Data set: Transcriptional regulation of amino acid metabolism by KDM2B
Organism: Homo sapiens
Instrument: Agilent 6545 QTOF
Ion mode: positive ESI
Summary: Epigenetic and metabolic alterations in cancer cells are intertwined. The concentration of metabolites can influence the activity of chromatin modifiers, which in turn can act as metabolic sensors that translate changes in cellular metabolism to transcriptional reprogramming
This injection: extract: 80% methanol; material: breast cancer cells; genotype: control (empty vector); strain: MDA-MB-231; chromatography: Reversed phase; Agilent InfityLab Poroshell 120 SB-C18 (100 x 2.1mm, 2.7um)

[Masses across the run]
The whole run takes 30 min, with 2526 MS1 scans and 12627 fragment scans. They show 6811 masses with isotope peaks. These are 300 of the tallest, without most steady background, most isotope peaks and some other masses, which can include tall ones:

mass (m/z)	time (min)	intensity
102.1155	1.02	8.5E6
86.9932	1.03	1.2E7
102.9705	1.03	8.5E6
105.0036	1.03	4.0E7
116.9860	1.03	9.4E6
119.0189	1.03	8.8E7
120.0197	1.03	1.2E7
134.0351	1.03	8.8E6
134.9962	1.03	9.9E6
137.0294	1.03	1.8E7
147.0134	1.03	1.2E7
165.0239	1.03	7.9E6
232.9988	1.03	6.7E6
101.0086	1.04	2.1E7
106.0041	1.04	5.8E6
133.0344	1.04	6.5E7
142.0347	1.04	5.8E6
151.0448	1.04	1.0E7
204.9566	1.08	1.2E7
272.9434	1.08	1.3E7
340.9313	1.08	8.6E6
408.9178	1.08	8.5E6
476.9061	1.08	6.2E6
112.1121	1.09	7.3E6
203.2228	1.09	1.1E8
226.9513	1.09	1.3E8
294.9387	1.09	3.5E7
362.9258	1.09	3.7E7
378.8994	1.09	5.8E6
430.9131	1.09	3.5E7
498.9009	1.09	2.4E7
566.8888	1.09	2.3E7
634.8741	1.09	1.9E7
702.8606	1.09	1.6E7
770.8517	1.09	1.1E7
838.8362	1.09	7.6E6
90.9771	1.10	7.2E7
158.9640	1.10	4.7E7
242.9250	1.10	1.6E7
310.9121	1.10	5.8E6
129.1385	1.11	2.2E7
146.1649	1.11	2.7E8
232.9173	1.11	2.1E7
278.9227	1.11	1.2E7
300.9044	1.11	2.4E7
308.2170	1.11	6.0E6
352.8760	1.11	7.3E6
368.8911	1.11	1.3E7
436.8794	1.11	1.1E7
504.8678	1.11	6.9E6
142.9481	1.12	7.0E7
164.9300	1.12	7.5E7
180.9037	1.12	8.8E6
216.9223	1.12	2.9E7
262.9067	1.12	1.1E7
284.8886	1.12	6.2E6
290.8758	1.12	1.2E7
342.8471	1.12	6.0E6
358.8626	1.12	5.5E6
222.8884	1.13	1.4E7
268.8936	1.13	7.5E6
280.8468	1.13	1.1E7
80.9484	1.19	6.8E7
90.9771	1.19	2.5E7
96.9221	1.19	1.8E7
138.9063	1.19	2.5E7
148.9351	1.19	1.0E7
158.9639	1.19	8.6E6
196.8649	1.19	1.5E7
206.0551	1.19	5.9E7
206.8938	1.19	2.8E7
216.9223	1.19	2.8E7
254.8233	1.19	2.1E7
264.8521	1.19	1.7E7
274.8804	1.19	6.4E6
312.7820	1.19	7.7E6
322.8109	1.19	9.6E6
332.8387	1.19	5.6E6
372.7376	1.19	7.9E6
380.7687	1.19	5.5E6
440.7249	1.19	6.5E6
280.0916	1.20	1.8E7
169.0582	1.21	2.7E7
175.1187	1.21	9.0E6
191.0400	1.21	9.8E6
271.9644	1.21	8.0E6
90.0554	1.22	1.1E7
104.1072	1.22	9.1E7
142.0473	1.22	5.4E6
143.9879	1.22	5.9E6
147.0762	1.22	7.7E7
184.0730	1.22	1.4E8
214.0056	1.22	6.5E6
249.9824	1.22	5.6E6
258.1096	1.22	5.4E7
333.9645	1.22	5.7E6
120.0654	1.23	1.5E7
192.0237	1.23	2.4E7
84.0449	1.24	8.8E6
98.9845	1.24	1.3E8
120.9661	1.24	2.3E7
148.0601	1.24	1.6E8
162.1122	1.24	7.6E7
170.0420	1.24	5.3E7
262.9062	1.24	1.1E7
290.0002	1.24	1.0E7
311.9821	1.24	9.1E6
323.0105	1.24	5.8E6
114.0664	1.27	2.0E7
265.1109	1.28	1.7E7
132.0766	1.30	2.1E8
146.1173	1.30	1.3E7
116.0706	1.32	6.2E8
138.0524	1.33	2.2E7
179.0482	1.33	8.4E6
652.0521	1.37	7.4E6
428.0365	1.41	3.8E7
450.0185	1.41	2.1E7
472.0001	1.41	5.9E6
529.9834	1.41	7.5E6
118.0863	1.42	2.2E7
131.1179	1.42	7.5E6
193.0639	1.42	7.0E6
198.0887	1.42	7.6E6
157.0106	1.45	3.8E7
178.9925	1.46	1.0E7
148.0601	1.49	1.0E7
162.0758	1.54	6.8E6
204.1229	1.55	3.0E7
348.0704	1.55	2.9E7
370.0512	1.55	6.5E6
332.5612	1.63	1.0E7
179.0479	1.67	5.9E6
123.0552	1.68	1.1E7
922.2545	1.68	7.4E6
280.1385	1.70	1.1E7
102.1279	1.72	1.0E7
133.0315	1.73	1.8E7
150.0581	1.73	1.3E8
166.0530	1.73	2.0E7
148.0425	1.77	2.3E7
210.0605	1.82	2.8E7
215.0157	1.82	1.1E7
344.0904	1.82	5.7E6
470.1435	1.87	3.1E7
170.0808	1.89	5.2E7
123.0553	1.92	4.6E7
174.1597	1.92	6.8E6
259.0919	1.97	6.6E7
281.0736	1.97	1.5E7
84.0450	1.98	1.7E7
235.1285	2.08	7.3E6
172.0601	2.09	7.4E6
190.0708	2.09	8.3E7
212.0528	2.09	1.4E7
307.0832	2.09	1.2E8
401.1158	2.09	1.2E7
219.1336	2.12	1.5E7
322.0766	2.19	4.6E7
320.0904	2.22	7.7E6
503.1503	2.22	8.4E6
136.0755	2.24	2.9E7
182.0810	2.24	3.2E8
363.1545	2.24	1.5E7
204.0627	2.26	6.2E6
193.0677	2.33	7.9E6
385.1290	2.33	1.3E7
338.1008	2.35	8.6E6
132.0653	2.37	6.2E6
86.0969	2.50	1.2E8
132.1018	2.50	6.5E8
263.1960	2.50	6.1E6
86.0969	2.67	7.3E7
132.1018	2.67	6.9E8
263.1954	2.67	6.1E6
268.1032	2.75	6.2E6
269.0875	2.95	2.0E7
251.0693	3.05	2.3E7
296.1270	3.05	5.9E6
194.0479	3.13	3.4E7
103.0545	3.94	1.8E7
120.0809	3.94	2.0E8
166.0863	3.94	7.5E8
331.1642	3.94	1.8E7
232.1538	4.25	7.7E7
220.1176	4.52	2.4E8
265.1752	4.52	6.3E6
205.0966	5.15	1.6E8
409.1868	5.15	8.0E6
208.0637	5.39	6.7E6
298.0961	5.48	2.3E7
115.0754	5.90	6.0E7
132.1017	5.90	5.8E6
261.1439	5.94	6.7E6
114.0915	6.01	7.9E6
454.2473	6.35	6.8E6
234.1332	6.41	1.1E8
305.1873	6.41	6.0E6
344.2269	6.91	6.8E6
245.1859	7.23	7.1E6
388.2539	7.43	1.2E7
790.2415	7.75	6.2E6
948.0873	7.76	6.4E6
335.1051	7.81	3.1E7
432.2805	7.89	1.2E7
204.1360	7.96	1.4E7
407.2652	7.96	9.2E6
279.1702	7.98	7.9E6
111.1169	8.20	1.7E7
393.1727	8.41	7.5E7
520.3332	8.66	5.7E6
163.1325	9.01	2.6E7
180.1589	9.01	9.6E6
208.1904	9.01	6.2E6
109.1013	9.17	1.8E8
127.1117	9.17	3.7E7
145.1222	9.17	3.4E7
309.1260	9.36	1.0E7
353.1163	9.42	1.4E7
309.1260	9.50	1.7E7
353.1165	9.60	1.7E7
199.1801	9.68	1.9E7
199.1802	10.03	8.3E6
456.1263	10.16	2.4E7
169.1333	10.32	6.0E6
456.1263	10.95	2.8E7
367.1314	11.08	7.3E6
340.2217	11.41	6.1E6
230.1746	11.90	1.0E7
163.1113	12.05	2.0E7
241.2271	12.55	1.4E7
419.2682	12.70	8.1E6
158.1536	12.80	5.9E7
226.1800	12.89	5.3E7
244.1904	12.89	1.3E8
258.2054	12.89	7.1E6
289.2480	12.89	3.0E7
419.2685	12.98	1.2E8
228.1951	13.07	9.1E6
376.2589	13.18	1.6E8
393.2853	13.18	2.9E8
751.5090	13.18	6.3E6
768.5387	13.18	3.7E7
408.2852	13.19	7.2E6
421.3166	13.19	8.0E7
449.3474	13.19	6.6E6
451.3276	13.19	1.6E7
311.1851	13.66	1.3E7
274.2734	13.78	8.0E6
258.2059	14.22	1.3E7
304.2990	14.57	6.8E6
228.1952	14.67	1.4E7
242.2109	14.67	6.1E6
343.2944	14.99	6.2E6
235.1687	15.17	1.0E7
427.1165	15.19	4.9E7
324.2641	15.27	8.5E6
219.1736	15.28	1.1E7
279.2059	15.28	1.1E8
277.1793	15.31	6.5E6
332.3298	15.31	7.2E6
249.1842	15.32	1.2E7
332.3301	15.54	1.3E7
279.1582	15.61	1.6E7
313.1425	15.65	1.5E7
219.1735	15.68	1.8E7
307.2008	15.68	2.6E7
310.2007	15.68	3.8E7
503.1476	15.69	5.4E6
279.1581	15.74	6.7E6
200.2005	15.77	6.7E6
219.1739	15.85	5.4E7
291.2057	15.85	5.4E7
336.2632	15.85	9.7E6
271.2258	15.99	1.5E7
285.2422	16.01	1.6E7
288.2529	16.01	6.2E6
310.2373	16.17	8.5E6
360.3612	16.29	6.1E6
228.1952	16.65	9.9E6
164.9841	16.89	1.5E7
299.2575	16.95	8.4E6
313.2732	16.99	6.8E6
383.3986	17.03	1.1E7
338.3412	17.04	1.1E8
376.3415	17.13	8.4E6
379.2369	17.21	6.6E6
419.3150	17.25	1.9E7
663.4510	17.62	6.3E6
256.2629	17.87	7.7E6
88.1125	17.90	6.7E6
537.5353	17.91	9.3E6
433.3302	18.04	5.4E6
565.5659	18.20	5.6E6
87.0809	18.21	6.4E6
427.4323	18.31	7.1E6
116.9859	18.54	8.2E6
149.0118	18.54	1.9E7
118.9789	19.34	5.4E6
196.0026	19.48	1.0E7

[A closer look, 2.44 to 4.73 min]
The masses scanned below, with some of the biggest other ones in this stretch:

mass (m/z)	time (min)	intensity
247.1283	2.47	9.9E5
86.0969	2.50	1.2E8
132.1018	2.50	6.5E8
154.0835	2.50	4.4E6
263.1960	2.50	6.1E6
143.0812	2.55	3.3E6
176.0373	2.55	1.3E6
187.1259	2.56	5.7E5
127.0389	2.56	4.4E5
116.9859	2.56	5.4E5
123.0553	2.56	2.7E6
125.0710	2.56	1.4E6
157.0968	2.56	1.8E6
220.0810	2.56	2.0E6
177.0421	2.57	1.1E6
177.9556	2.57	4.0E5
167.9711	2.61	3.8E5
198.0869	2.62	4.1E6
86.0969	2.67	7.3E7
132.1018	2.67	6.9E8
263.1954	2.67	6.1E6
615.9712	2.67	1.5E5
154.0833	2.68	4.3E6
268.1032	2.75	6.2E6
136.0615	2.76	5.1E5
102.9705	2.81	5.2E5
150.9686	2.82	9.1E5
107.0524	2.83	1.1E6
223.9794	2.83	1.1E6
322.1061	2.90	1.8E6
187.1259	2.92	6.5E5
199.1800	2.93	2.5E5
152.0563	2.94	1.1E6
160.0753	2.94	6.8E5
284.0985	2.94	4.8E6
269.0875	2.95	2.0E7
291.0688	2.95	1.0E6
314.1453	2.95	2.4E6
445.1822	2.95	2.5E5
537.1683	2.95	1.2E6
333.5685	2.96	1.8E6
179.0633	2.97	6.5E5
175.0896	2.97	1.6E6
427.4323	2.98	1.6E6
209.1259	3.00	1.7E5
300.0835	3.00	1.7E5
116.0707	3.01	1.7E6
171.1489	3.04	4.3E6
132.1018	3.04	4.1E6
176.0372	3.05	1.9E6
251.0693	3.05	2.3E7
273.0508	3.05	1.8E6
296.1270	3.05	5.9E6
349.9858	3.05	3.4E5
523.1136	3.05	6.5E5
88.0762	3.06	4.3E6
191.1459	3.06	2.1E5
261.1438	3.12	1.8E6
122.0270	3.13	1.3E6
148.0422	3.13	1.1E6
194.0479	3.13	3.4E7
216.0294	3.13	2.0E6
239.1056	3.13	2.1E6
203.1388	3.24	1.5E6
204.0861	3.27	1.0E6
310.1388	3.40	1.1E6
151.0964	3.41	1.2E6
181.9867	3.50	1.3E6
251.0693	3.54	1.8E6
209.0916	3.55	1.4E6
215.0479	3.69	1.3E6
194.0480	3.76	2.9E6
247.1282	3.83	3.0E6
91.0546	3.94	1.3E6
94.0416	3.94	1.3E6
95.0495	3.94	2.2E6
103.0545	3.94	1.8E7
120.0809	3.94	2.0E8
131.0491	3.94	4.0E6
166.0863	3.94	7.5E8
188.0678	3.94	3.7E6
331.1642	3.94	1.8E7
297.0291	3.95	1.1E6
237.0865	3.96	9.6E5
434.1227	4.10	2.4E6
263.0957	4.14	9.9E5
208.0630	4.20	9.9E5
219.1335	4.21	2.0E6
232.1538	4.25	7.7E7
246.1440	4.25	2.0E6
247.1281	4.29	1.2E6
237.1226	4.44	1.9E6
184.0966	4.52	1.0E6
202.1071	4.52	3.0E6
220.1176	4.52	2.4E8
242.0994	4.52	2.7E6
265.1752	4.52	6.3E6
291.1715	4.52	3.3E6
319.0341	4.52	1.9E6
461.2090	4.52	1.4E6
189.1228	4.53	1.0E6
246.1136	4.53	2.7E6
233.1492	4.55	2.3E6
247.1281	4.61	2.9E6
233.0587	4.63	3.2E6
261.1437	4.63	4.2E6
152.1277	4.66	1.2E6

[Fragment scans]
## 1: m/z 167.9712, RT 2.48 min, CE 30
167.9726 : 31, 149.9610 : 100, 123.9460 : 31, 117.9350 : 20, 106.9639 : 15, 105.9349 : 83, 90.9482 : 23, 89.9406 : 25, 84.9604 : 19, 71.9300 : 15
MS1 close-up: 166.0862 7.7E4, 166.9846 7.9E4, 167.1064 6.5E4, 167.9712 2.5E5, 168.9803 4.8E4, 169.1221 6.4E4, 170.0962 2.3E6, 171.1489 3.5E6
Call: Likely inorganic or metal-containing ion. Confidence 0.80.

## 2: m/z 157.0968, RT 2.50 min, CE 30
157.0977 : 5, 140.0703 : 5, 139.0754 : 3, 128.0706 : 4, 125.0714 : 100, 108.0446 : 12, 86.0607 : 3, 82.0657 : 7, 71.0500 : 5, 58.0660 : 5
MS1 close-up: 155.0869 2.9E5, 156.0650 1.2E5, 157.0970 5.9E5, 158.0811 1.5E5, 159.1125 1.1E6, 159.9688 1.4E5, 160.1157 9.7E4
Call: Likely formula C7H12N2O2 ([M+H]+, ion C7H13N2O2+). Confidence 0.86.
Peak assignments:
  m/z 58.0660 C3H8N+ loss of C4H5NO2
  m/z 71.0500 C4H7O+ loss of C3H6N2O
  m/z 82.0657 C5H8N+ loss of C2H5NO2
  m/z 108.0446 C6H6NO+
  m/z 125.0714 C6H9N2O+ loss of CH4O
  m/z 128.0706 C6H10NO2+ loss of CH3N
  m/z 140.0703 C7H10NO2+ loss of NH3
  m/z 157.0977 precursor

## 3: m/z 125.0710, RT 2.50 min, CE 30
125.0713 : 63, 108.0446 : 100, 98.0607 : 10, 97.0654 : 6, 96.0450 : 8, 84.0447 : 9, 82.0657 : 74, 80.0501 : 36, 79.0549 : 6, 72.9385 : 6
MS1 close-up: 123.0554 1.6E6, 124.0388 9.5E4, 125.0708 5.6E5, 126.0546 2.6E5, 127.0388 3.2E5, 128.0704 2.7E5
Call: Comes out with scan 2, whose fragments include this mass, so it may be a piece formed before the scan. Without that clue: The ion is C6H9N2O+. Confidence 1.00.
Peak assignments:
  m/z 80.0501 C5H6N+ loss of CH3NO
  m/z 82.0657 C5H8N+ loss of HNCO
  m/z 84.0447 C4H6NO+ loss of C2H3N
  m/z 96.0450 C5H6NO+ loss of CH3N
  m/z 98.0607 C5H8NO+ loss of HCN
  m/z 108.0446 C6H6NO+ loss of NH3
  m/z 125.0713 precursor

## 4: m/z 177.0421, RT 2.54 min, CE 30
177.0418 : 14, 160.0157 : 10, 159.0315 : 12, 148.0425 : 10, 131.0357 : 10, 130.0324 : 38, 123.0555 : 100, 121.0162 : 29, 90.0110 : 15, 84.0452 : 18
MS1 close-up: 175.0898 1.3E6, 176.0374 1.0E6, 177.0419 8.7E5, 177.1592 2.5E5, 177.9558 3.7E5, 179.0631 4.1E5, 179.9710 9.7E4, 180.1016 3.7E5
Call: Mass differences fit H2O to 159.0315. Low-mass fragments fit 84.0452 C4H6NO+. Often a marker: 84.0452 (glutamate or glutamine fragment); isomers are possible. No confident formula. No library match.

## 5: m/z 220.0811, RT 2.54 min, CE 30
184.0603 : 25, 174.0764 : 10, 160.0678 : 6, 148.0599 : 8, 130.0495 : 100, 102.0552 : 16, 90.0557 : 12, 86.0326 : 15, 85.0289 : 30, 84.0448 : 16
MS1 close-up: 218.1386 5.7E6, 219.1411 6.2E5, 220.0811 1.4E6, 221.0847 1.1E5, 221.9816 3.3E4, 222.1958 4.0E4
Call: Likely formula C8H13NO6 ([M+H]+, ion C8H14NO6+). Confidence 1.00. Likely class: Carboxylic acids and derivatives.
Chance of each structure for C8H13NO6 [M+H]+:
  35% N-lactoylglutamic acid, CC(O)C(=O)NC(CCC(=O)O)C(=O)O
  65% something else
Peak assignments:
  m/z 84.0448 C4H6NO+ loss of C4H8O5
  m/z 85.0289 C4H5O2+ loss of C4H9NO4
  m/z 90.0557 C3H8NO2+ loss of C5H6O4
  m/z 102.0552 C4H8NO2+ loss of C4H6O4
  m/z 130.0495 C5H8NO3+ loss of C3H6O3
  m/z 174.0764 C7H12NO4+ loss of CH2O2
  m/z 184.0603 C8H10NO4+ loss of 2 H2O

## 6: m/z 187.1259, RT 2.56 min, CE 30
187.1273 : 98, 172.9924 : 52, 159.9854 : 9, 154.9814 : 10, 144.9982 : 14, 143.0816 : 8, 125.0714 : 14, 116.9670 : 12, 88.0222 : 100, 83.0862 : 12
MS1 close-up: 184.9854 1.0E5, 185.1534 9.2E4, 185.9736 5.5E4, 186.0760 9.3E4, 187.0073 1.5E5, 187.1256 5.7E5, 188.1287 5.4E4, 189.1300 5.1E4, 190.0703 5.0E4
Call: Likely formula C9H18N2S ([M+H]+, ion C9H19N2S+). Confidence 0.74.
Chance of each structure for C9H18N2S [M+H]+:
  35% 3-cyclohexyl-1,1-dimethylthiourea, CN(C)C(=S)NC1CCCCC1
  65% something else
Peak assignments:
  m/z 83.0862 C6H11+ loss of C3H8N2S
  m/z 88.0222 C3H6NS+ loss of C6H13N
  m/z 187.1273 precursor

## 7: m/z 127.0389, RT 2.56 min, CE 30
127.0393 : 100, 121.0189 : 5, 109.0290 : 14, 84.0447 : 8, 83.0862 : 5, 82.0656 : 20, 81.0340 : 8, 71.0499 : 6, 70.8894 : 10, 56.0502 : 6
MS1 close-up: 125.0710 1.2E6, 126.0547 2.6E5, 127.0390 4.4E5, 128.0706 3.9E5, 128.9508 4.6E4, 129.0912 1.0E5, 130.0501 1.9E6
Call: Ion formula probably C6H7O3+.

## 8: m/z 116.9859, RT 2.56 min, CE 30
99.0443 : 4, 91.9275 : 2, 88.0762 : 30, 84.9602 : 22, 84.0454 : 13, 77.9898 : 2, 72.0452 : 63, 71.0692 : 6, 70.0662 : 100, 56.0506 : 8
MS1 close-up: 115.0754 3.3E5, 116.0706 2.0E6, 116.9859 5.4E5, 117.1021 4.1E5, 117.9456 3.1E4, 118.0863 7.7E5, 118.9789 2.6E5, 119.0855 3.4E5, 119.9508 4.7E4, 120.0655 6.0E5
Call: Mass differences fit CH4O to 84.9602. No confident formula. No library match.

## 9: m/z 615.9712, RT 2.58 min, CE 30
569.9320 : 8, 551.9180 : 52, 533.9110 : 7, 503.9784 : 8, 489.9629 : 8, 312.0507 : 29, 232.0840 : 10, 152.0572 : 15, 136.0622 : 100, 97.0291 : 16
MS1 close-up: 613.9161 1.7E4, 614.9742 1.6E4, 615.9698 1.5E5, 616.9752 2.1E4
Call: Low-mass fragments fit 136.0622 C5H6N5+, 97.0291 C5H5O2+. Often a marker: 136.0622 (protonated adenine); isomers are possible. No confident formula. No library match.

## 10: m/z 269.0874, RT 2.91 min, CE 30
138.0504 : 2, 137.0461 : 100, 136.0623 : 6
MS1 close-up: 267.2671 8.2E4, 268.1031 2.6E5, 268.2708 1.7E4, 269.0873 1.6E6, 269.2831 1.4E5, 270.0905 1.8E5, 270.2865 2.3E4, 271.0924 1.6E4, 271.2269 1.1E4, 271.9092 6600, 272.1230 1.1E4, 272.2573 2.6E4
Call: C10H12N4O5, seen as [M+H]+; assigned to Inosine, O=c1nc[nH]c2c1ncn2C1OC(CO)C(O)C1O. Confidence 0.91.
Chance of each structure for C10H12N4O5 [M+H]+:
  91% Inosine, O=c1nc[nH]c2c1ncn2C1OC(CO)C(O)C1O
  9% something else
Peak assignments:
  m/z 137.0461 C5H5N4O+ (piece *n1cnc2c(=O)nc[nH]c21)

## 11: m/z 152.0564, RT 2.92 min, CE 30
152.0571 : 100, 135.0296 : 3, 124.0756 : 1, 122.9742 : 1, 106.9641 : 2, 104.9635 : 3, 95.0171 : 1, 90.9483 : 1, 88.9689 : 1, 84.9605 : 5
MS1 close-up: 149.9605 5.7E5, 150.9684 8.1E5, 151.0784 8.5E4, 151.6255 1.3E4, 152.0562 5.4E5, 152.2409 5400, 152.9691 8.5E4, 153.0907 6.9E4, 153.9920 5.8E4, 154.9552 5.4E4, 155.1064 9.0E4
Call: The ion is C5H6N5O+. Possibly formed in the source.

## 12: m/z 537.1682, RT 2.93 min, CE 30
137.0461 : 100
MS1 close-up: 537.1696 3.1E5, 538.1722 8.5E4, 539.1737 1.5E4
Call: Comes out with scan 10, and together they fit one molecule, C10H12N4O5, as [M+H]+ there and [2M+H]+ here. That would make the ion C20H25N8O10+.
Peak assignments:
  m/z 137.0461 C5H5N4O+

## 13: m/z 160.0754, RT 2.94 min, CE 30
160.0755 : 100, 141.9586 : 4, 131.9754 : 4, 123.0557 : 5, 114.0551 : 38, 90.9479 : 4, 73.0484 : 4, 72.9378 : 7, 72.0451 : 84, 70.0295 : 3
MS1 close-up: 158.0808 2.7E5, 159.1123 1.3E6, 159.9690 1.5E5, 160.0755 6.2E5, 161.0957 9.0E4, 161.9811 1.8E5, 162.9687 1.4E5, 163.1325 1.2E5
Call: Ion formula probably C10H10NO+. Confidence 0.51.
Peak assignments:
  m/z 72.0451 C3H6NO+ loss of C7H4
  m/z 160.0755 precursor

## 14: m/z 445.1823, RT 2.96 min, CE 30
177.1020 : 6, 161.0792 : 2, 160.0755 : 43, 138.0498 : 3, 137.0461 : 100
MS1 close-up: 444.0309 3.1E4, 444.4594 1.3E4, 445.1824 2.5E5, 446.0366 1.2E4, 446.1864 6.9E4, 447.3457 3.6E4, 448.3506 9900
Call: Low-mass fragments fit 137.0461 C5H5N4O+. Candidate ion formulas, none certain: C20H25N6O6+, score 0.16. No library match.

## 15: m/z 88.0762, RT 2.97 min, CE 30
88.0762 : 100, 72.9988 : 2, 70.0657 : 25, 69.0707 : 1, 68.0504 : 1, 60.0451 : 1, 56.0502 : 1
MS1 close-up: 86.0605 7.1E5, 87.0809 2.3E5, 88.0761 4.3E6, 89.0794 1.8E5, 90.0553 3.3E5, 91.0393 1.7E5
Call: The ion is C4H10NO+. Confidence 0.92.
Chance of each structure:
  28% Diethanolamine, OCCNCCO as [M+H-H2O]+
  5% 1,2-dimethylaziridin-2-ol, CN1CC1(C)O as [M+H]+
  4% 2-(1-Aziridinyl)ethanol, OCCN1CC1 as [M+H]+
  63% something else
Peak assignments:
  m/z 70.0657 C4H8N+ loss of H2O
  m/z 88.0762 precursor

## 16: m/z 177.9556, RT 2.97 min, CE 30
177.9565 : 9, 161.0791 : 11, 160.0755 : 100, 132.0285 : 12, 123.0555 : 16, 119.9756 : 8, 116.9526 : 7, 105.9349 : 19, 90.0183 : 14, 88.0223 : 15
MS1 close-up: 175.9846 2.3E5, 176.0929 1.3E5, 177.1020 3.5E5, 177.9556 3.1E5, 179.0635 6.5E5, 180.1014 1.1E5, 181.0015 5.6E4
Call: Likely inorganic or metal-containing ion. Confidence 0.80.

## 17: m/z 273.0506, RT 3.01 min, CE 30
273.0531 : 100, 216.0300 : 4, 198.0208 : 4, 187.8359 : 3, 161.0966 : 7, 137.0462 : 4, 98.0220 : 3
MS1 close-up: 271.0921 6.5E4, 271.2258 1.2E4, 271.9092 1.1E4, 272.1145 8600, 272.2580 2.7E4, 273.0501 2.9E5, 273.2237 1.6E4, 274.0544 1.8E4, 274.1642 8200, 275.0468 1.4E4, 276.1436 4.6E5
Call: Likely formula C8H14N2O5S ([M+Na]+, ion C8H14N2NaO5S+). This ion alone may not settle the call. Confidence 0.93.
Peak assignments:
  m/z 98.0220 C2H5NNaO2+ loss of C6H9NO3S
  m/z 198.0208 C6H9NNaO3S+ loss of C2H5NO2
  m/z 216.0300 C6H11NNaO4S+ loss of C2H3NO
  m/z 273.0531 precursor

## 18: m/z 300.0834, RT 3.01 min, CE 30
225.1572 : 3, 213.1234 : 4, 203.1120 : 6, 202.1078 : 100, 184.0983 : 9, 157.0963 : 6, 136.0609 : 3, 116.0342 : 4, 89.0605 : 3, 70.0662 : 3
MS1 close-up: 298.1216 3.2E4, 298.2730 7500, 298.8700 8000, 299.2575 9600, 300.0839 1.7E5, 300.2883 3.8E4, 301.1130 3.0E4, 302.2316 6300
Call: [M+H]+ of C9H18NO8P, probably Phosphopantothenic acid, CC(C)(COP(=O)(O)O)C(O)C(=O)NCCC(=O)O. Confidence 0.70.
Chance of each structure for C9H18NO8P [M+H]+:
  70% Phosphopantothenic acid, CC(C)(COP(=O)(O)O)C(O)C(=O)NCCC(=O)O
  30% something else
Peak assignments:
  m/z 116.0342 C4H6NO3+ (piece *C(=O)NCCC(=O)O)
  m/z 202.1078 C9H16NO4+ (piece *CC(C)(C)C(O)C(=O)NCCC(=O)O)

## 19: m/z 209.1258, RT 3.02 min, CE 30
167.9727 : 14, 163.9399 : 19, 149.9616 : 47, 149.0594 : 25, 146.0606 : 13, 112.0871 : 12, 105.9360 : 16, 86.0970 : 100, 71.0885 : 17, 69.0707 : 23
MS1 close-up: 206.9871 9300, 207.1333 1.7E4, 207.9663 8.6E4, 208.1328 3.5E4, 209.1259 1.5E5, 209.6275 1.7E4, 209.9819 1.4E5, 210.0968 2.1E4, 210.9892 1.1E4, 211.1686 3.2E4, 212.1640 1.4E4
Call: Low-mass fragments fit 86.0970 C5H12N+, 69.0707 C5H9+. Often a marker: 86.0970 (leucine or isoleucine immonium); isomers are possible. No confident formula. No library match.

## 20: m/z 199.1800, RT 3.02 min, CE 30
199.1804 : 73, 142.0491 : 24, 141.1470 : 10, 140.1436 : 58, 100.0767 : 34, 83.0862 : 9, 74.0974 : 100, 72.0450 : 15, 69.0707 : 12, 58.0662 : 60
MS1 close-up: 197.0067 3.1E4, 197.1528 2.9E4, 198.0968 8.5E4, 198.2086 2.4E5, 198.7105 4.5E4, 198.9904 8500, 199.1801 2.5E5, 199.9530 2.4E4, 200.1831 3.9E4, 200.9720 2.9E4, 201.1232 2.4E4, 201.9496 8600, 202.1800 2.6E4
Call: Ion formula probably C11H23N2O+. Confidence 0.82.
Peak assignments:
  m/z 58.0662 C3H8N+ loss of C8H15NO
  m/z 69.0707 C5H9+ loss of C6H14N2O
  m/z 72.0450 C3H6NO+ loss of C8H17N
  m/z 74.0974 C4H12N+ loss of C7H11NO
  m/z 83.0862 C6H11+ loss of C5H12N2O
  m/z 100.0767 C5H10NO+ loss of C6H13N
  m/z 140.1436 C9H18N+ loss of C2H5NO
  m/z 199.1804 precursor

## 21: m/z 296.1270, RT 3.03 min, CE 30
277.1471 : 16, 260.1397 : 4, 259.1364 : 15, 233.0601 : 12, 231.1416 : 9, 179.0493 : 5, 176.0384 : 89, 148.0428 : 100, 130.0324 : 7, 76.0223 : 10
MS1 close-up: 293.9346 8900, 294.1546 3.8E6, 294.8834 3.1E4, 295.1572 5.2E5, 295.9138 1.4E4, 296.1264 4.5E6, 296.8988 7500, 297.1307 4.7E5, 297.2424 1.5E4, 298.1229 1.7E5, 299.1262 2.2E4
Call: Candidate ion formulas, none certain: C10H22N3O5S+, score 0.54. Top candidate: [M+H]+ of C10H21N3O5S. Under C10H22N3O5S+: assigned ions: 233.0601 C8H13N2O4S+, 179.0493 C5H11N2O3S+, 176.0384 C6H10NO3S+, 148.0428 C5H10NO2S+, 130.0324 C5H8NOS+, 76.0223 C2H6NS+. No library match.

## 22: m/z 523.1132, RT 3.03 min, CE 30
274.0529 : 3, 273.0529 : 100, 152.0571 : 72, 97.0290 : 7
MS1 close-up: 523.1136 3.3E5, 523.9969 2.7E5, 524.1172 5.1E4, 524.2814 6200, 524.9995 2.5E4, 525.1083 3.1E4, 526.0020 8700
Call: Comes out with scan 17, and the two masses fit one molecule, C8H14N2O5S, as [M+Na]+ there and [2M+Na]+ here. The ion is then C16H28N4NaO10S2+.
Peak assignments:
  m/z 97.0290 C5H5O2+
  m/z 152.0571 C5H14NS2+

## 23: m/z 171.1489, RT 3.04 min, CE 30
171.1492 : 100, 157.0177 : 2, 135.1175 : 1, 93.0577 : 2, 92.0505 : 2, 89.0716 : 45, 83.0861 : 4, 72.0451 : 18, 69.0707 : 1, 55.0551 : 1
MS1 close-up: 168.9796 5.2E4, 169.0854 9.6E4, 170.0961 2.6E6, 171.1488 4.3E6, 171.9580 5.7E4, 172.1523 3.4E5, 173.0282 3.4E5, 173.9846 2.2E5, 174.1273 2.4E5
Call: [M+H]+ of C9H18N2O; best candidate, uncertain: 3-Cyclohexyl-1,1-dimethylurea, CN(C)C(=O)NC1CCCCC1. Confidence 0.66.
Chance of each structure for C9H18N2O [M+H]+:
  66% 3-Cyclohexyl-1,1-dimethylurea, CN(C)C(=O)NC1CCCCC1
  34% something else
Peak assignments:
  m/z 72.0451 C3H6NO+ loss of C6H13N
  m/z 83.0861 C6H11+ loss of C3H8N2O
  m/z 89.0716 C3H9N2O+ loss of C6H10
  m/z 171.1492 precursor

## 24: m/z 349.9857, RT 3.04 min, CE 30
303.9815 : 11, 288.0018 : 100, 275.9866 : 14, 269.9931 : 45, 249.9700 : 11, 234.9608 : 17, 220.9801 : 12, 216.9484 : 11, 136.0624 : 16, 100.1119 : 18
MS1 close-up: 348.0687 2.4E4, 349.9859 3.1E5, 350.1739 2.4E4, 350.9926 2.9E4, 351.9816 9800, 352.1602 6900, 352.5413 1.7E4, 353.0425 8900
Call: Mass differences fit CH2O2 to 303.9815, C2H2O3 to 275.9866. Low-mass fragments fit 136.0624 C5H6N5+, 100.1119 C6H14N+. Often a marker: 136.0624 (protonated adenine); isomers are possible. No confident formula. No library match.

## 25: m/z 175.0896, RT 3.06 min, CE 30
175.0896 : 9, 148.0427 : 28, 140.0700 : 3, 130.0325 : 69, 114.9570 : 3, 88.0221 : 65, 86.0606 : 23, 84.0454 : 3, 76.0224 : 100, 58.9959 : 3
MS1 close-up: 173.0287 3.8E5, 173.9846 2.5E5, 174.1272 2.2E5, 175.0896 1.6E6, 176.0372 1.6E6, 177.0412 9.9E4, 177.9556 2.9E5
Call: Ion formula probably C7H15N2OS+. Confidence 0.63.
Peak assignments:
  m/z 76.0224 C2H6NS+ loss of C5H9NO
  m/z 86.0606 C4H8NO+ loss of C3H7NS
  m/z 88.0221 C3H6NS+ loss of C4H9NO
  m/z 130.0325 C5H8NOS+ loss of C2H7N
  m/z 175.0896 precursor

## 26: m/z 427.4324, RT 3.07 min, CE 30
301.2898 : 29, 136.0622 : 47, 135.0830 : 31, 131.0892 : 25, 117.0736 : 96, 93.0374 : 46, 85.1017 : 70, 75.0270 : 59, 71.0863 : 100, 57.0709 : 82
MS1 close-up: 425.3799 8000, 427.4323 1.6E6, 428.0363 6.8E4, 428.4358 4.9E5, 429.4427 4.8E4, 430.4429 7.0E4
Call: Low-mass fragments fit 136.0622 C5H6N5+, 85.1017 C6H13+, 71.0863 C5H11+. Often a marker: 136.0622 (protonated adenine); isomers are possible. No confident formula. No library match.

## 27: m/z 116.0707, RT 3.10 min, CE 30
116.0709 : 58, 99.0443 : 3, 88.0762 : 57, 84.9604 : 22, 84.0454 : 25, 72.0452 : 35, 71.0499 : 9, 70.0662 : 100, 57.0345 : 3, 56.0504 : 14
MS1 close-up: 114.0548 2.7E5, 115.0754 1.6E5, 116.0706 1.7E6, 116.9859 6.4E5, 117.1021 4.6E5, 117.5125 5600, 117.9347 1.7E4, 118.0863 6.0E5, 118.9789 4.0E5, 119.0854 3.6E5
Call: Likely formula C5H9NO2 ([M+H]+, ion C5H10NO2+). Confidence 0.77.
Peak assignments:
  m/z 56.0504 C3H6N+ loss of C2H4O2
  m/z 70.0662 C4H8N+ loss of CH2O2
  m/z 71.0499 C4H7O+ loss of CH3NO
  m/z 72.0452 C3H6NO+ loss of C2H4O
  m/z 84.0454 C4H6NO+ loss of CH4O
  m/z 88.0762 C4H10NO+ loss of CO
  m/z 116.0709 precursor

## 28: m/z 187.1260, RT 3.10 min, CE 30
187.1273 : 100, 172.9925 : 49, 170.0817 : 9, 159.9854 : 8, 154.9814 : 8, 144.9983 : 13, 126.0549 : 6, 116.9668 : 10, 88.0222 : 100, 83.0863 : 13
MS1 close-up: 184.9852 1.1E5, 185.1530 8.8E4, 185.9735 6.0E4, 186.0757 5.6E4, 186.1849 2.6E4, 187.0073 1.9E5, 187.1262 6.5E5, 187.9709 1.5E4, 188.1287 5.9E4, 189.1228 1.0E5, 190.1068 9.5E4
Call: Likely formula C9H18N2S ([M+H]+, ion C9H19N2S+). Confidence 0.74.
Chance of each structure for C9H18N2S [M+H]+:
  35% 3-cyclohexyl-1,1-dimethylthiourea, CN(C)C(=S)NC1CCCCC1
  65% something else
Peak assignments:
  m/z 83.0863 C6H11+ loss of C3H8N2S
  m/z 88.0222 C3H6NS+ loss of C6H13N
  m/z 187.1273 precursor

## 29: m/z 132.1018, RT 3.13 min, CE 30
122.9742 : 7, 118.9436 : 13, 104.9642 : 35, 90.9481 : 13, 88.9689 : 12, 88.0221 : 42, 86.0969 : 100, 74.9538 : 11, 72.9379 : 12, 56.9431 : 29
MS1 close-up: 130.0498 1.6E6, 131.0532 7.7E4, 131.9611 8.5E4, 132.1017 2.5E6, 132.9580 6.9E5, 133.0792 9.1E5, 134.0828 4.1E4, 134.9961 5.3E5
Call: The ion is C6H14NO2+. Much of the strong signal is not assigned to this ion.

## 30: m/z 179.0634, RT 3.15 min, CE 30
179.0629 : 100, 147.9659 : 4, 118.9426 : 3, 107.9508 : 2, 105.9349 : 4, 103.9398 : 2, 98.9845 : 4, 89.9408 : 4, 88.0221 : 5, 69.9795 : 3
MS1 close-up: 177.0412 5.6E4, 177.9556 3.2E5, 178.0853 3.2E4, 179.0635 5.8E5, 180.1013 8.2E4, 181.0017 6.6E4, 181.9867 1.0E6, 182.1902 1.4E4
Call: Likely inorganic or metal-containing ion. Confidence 0.80.

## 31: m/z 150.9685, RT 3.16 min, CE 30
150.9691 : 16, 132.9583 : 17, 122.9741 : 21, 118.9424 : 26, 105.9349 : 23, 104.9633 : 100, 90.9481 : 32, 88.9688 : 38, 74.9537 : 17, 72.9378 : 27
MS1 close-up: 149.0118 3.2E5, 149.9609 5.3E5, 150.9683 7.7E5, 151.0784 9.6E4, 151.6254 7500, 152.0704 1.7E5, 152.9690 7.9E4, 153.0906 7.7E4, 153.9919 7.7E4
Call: Likely inorganic or metal-containing ion. Confidence 0.80.

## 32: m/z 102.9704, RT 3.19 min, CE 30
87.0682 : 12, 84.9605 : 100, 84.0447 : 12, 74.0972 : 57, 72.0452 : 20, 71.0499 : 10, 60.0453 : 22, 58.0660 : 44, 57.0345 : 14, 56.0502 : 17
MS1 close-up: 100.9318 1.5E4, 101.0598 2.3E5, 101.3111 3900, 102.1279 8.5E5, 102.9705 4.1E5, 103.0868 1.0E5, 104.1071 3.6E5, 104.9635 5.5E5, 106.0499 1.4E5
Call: Mass differences fit H2O to 84.9605. No confident formula. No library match.

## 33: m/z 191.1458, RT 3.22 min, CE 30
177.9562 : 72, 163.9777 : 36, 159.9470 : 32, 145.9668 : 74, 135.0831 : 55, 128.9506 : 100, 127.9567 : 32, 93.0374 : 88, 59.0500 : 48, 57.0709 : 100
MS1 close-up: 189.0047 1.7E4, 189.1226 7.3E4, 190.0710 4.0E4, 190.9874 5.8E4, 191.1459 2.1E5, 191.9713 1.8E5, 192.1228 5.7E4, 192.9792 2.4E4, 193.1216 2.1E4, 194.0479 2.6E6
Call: Mass differences fit C4H8 to 135.0831. No confident formula. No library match.

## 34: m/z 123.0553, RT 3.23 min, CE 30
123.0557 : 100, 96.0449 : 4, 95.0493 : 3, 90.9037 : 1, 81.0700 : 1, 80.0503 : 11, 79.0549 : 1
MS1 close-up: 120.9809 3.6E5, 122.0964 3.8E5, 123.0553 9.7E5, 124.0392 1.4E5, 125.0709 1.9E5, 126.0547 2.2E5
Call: [M+H]+ of C6H6N2O; probably Nicotinamide, NC(=O)c1cccnc1 or a near isomer. Confidence 0.73.
Chance of each structure for C6H6N2O [M+H]+:
  44% Nicotinamide, NC(=O)c1cccnc1
  5% Isonicotinamide, NC(=O)c1ccncc1
  51% something else
Peak assignments:
  m/z 80.0503 C5H6N+ loss of HNCO
  m/z 96.0449 C5H6NO+ loss of HCN
  m/z 123.0557 precursor

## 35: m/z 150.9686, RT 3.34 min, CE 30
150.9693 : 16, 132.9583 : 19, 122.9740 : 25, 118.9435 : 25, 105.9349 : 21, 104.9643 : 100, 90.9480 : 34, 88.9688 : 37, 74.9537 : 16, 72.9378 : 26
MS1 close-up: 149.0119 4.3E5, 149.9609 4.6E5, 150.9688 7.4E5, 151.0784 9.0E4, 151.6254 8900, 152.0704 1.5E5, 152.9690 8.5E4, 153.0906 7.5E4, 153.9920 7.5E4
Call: Likely inorganic or metal-containing ion. Confidence 0.80.

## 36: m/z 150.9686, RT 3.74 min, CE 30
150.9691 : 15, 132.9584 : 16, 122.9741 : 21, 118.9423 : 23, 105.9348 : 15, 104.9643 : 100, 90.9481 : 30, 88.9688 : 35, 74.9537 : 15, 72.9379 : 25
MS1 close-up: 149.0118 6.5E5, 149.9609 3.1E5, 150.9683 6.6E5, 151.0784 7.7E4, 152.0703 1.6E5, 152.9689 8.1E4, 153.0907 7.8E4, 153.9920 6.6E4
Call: Likely inorganic or metal-containing ion. Confidence 0.80.

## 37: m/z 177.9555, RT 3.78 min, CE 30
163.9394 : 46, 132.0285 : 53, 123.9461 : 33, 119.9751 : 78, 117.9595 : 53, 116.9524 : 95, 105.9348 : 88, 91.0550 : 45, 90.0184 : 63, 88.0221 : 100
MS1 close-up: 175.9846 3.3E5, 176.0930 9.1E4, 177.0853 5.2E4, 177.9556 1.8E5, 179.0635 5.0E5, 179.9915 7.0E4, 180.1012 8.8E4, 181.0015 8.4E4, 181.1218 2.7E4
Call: Likely inorganic or metal-containing ion. Confidence 0.80.

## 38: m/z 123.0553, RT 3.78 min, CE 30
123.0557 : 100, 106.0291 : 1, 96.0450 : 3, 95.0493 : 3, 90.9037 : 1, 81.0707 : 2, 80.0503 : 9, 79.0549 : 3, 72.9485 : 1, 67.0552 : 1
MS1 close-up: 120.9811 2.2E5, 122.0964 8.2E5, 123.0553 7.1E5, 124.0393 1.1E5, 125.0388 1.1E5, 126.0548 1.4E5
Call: [M+H]+ of C6H6N2O; probably Nicotinamide, NC(=O)c1cccnc1 or a near isomer. Confidence 0.72.
Chance of each structure for C6H6N2O [M+H]+:
  43% Nicotinamide, NC(=O)c1cccnc1
  5% Isonicotinamide, NC(=O)c1ccncc1
  52% something else
Peak assignments:
  m/z 67.0552 C5H7+ loss of CN2O
  m/z 80.0503 C5H6N+ loss of HNCO
  m/z 96.0450 C5H6NO+ loss of HCN
  m/z 106.0291 C6H4NO+ loss of NH3
  m/z 123.0557 precursor

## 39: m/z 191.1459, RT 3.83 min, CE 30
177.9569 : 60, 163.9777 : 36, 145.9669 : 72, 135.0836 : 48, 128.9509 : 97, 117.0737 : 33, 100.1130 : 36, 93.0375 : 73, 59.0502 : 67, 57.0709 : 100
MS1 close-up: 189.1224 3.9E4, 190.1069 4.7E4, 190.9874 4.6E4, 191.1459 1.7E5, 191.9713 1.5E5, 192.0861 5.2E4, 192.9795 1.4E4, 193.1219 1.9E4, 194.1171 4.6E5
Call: Mass differences fit C4H8 to 135.0836. No confident formula. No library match.

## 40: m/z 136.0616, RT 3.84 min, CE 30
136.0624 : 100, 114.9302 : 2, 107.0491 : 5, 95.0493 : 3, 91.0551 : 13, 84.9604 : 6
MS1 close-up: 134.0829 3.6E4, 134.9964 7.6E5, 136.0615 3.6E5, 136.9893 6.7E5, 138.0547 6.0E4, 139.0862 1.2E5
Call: Ion formula probably C5H6N5+.

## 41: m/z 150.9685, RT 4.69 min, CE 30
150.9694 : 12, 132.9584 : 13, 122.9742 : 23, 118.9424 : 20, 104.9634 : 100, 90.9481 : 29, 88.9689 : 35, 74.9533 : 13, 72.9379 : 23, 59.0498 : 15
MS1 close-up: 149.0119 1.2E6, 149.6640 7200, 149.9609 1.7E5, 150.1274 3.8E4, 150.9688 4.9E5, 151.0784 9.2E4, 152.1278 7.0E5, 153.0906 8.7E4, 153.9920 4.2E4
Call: Likely inorganic or metal-containing ion. Confidence 0.80.

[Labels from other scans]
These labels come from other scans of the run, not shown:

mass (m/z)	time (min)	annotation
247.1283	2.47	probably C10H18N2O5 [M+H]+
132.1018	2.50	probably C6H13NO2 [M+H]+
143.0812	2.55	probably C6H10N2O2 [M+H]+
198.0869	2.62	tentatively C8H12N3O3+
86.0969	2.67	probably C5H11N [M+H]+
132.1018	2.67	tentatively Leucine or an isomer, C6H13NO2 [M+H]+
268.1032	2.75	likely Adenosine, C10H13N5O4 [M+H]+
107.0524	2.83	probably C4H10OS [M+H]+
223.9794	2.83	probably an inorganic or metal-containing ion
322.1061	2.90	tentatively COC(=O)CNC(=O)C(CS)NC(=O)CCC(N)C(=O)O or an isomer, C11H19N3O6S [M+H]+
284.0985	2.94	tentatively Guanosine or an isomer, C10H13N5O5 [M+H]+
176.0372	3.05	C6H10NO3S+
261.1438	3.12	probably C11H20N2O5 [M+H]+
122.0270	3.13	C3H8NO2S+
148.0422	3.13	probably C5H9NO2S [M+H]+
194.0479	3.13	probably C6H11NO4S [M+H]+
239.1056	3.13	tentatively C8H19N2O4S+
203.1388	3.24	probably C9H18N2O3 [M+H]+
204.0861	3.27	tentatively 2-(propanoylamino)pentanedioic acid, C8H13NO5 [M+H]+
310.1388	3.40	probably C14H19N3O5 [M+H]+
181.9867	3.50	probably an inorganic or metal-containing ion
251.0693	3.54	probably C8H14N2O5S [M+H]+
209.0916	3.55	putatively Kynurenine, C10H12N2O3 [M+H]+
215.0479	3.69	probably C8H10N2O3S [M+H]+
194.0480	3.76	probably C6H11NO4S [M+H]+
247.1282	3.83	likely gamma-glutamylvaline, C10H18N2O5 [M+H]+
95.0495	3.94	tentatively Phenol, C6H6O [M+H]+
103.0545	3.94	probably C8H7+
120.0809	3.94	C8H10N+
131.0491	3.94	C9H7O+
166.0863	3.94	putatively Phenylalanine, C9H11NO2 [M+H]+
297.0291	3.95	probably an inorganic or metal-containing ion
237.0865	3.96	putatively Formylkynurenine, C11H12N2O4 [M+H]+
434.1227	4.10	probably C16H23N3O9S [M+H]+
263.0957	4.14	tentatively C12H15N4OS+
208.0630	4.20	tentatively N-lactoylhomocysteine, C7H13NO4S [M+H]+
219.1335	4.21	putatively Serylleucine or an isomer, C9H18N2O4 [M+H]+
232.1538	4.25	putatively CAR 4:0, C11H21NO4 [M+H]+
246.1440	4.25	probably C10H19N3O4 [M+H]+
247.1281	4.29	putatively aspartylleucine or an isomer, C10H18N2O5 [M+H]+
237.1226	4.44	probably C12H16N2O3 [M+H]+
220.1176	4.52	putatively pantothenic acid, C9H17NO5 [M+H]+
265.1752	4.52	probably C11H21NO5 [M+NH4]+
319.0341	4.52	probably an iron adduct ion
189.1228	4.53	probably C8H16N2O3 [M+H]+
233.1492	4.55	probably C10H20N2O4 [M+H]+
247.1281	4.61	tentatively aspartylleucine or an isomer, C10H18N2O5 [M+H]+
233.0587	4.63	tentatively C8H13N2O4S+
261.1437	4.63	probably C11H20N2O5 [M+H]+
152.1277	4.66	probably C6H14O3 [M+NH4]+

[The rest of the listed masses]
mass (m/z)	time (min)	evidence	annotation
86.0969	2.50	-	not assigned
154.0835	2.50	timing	probably [M+Na]+ of the molecule that gives 132.1018 (C6H13NO2)
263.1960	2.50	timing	probably [2M+H]+ of the molecule that gives 132.1018 (C6H13NO2)
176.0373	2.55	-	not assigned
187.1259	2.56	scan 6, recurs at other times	probably C9H18N2S [M+H]+ (perhaps background, or a peak's tail)
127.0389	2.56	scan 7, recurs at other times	tentatively C6H7O3+ (perhaps background, or a peak's tail)
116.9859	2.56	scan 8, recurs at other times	not assigned (perhaps background, or a peak's tail)
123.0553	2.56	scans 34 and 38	likely Nicotinamide or an isomer, C6H6N2O [M+H]+
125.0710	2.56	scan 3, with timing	C6H9N2O+, probably an in-source fragment of the molecule that gives 157.0968 (C7H12N2O2)
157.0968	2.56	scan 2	probably C7H12N2O2 [M+H]+
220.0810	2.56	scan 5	probably C8H13NO6 [M+H]+
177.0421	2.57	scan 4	not assigned
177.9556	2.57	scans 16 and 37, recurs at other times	probably an inorganic or metal-containing ion (perhaps background, or a peak's tail)
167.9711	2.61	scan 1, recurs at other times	probably an inorganic or metal-containing ion (perhaps background, or a peak's tail)
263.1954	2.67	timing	probably [2M+H]+ of the molecule that gives 132.1018 (tentatively Leucine or an isomer)
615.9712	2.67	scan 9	not assigned
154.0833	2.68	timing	probably [M+Na]+ of the molecule that gives 132.1018 (tentatively Leucine or an isomer)
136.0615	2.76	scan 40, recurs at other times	tentatively C5H6N5+ (perhaps background, or a peak's tail)
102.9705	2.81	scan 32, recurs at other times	not assigned (perhaps background, or a peak's tail)
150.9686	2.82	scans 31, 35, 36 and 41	probably an inorganic or metal-containing ion
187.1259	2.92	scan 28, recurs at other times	probably C9H18N2S [M+H]+ (perhaps background, or a peak's tail)
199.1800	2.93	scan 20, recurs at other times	tentatively C11H23N2O+ (perhaps background, or a peak's tail)
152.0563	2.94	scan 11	probably C5H6N5O+
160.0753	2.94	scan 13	tentatively C10H10NO+
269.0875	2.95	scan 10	Inosine, C10H12N4O5 [M+H]+
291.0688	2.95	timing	probably [M+Na]+ of the molecule that gives 269.0875 (Inosine)
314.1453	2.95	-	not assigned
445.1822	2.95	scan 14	not assigned
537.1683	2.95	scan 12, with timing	probably [2M+H]+ of the molecule that gives 269.0875 (Inosine)
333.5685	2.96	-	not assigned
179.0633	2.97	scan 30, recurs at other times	probably an inorganic or metal-containing ion (perhaps background, or a peak's tail)
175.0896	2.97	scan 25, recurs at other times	tentatively C7H15N2OS+ (perhaps background, or a peak's tail)
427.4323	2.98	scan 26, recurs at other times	not assigned (perhaps background, or a peak's tail)
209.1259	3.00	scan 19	not assigned
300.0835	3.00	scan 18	likely Phosphopantothenic acid, C9H18NO8P [M+H]+
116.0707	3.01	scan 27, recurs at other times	probably C5H9NO2 [M+H]+ (perhaps background, or a peak's tail)
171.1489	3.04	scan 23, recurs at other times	tentatively 3-Cyclohexyl-1,1-dimethylurea, C9H18N2O [M+H]+ (perhaps background, or a peak's tail)
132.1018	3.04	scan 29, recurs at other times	probably C6H14NO2+ (the spectrum may be mixed) (perhaps background, or a peak's tail)
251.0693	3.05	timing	probably [M+H]+ of the molecule that gives 273.0508 (C8H14N2O5S)
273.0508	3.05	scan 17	probably C8H14N2O5S [M+Na]+
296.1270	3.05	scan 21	not assigned
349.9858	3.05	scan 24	not assigned
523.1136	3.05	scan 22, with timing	probably [2M+Na]+ of the molecule that gives 273.0508 (C8H14N2O5S)
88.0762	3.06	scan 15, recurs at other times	C4H10NO+ (perhaps background, or a peak's tail)
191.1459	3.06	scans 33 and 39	not assigned
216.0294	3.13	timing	probably [M+Na]+ of the molecule that gives 194.0479 (C6H11NO4S)
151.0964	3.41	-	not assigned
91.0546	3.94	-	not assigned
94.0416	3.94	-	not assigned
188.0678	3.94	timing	probably [M+Na]+ of the molecule that gives 166.0863 (putatively Phenylalanine)
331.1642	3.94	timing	probably [2M+H]+ of the molecule that gives 166.0863 (putatively Phenylalanine)
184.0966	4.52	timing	probably [M+H-2H2O]+ of the molecule that gives 220.1176 (putatively pantothenic acid)
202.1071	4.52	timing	probably [M+H-H2O]+ of the molecule that gives 220.1176 (putatively pantothenic acid)
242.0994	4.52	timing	probably [M+Na]+ of the molecule that gives 220.1176 (putatively pantothenic acid)
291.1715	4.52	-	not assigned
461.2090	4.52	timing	probably [2M+Na]+ of the molecule that gives 220.1176 (putatively pantothenic acid)
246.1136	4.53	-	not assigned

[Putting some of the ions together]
- At 2.50 min, 3 masses probably come from one molecule, C6H13NO2: 132.1018 [M+H]+, 154.0835 [M+Na]+ and 263.1960 [2M+H]+.
- At 2.56 min, 2 masses probably come from one molecule, C7H12N2O2: 157.0968 [M+H]+ and 125.0710 fragment.
- At 2.67 min, 3 masses probably come from one molecule, tentatively Leucine or an isomer (C6H13NO2): 132.1018 [M+H]+, 154.0833 [M+Na]+ and 263.1954 [2M+H]+.
- At 2.95 min, 3 masses probably come from one molecule, Inosine (C10H12N4O5): 269.0875 [M+H]+, 291.0688 [M+Na]+ and 537.1683 [2M+H]+.
- At 3.05 min, 3 masses probably come from one molecule, C8H14N2O5S: 273.0508 [M+Na]+, 251.0693 [M+H]+ and 523.1136 [2M+Na]+.
- At 3.13 min, 2 masses probably come from one molecule, C6H11NO4S: 194.0479 [M+H]+ and 216.0294 [M+Na]+.
- At 3.94 min, 3 masses probably come from one molecule, putatively Phenylalanine (C9H11NO2): 166.0863 [M+H]+, 188.0678 [M+Na]+ and 331.1642 [2M+H]+.
- At 4.52 min, 5 masses probably come from one molecule, putatively pantothenic acid (C9H17NO5): 220.1176 [M+H]+, 242.0994 [M+Na]+, 202.1071 [M+H-H2O]+, 184.0966 [M+H-2H2O]+ and 461.2090 [2M+Na]+.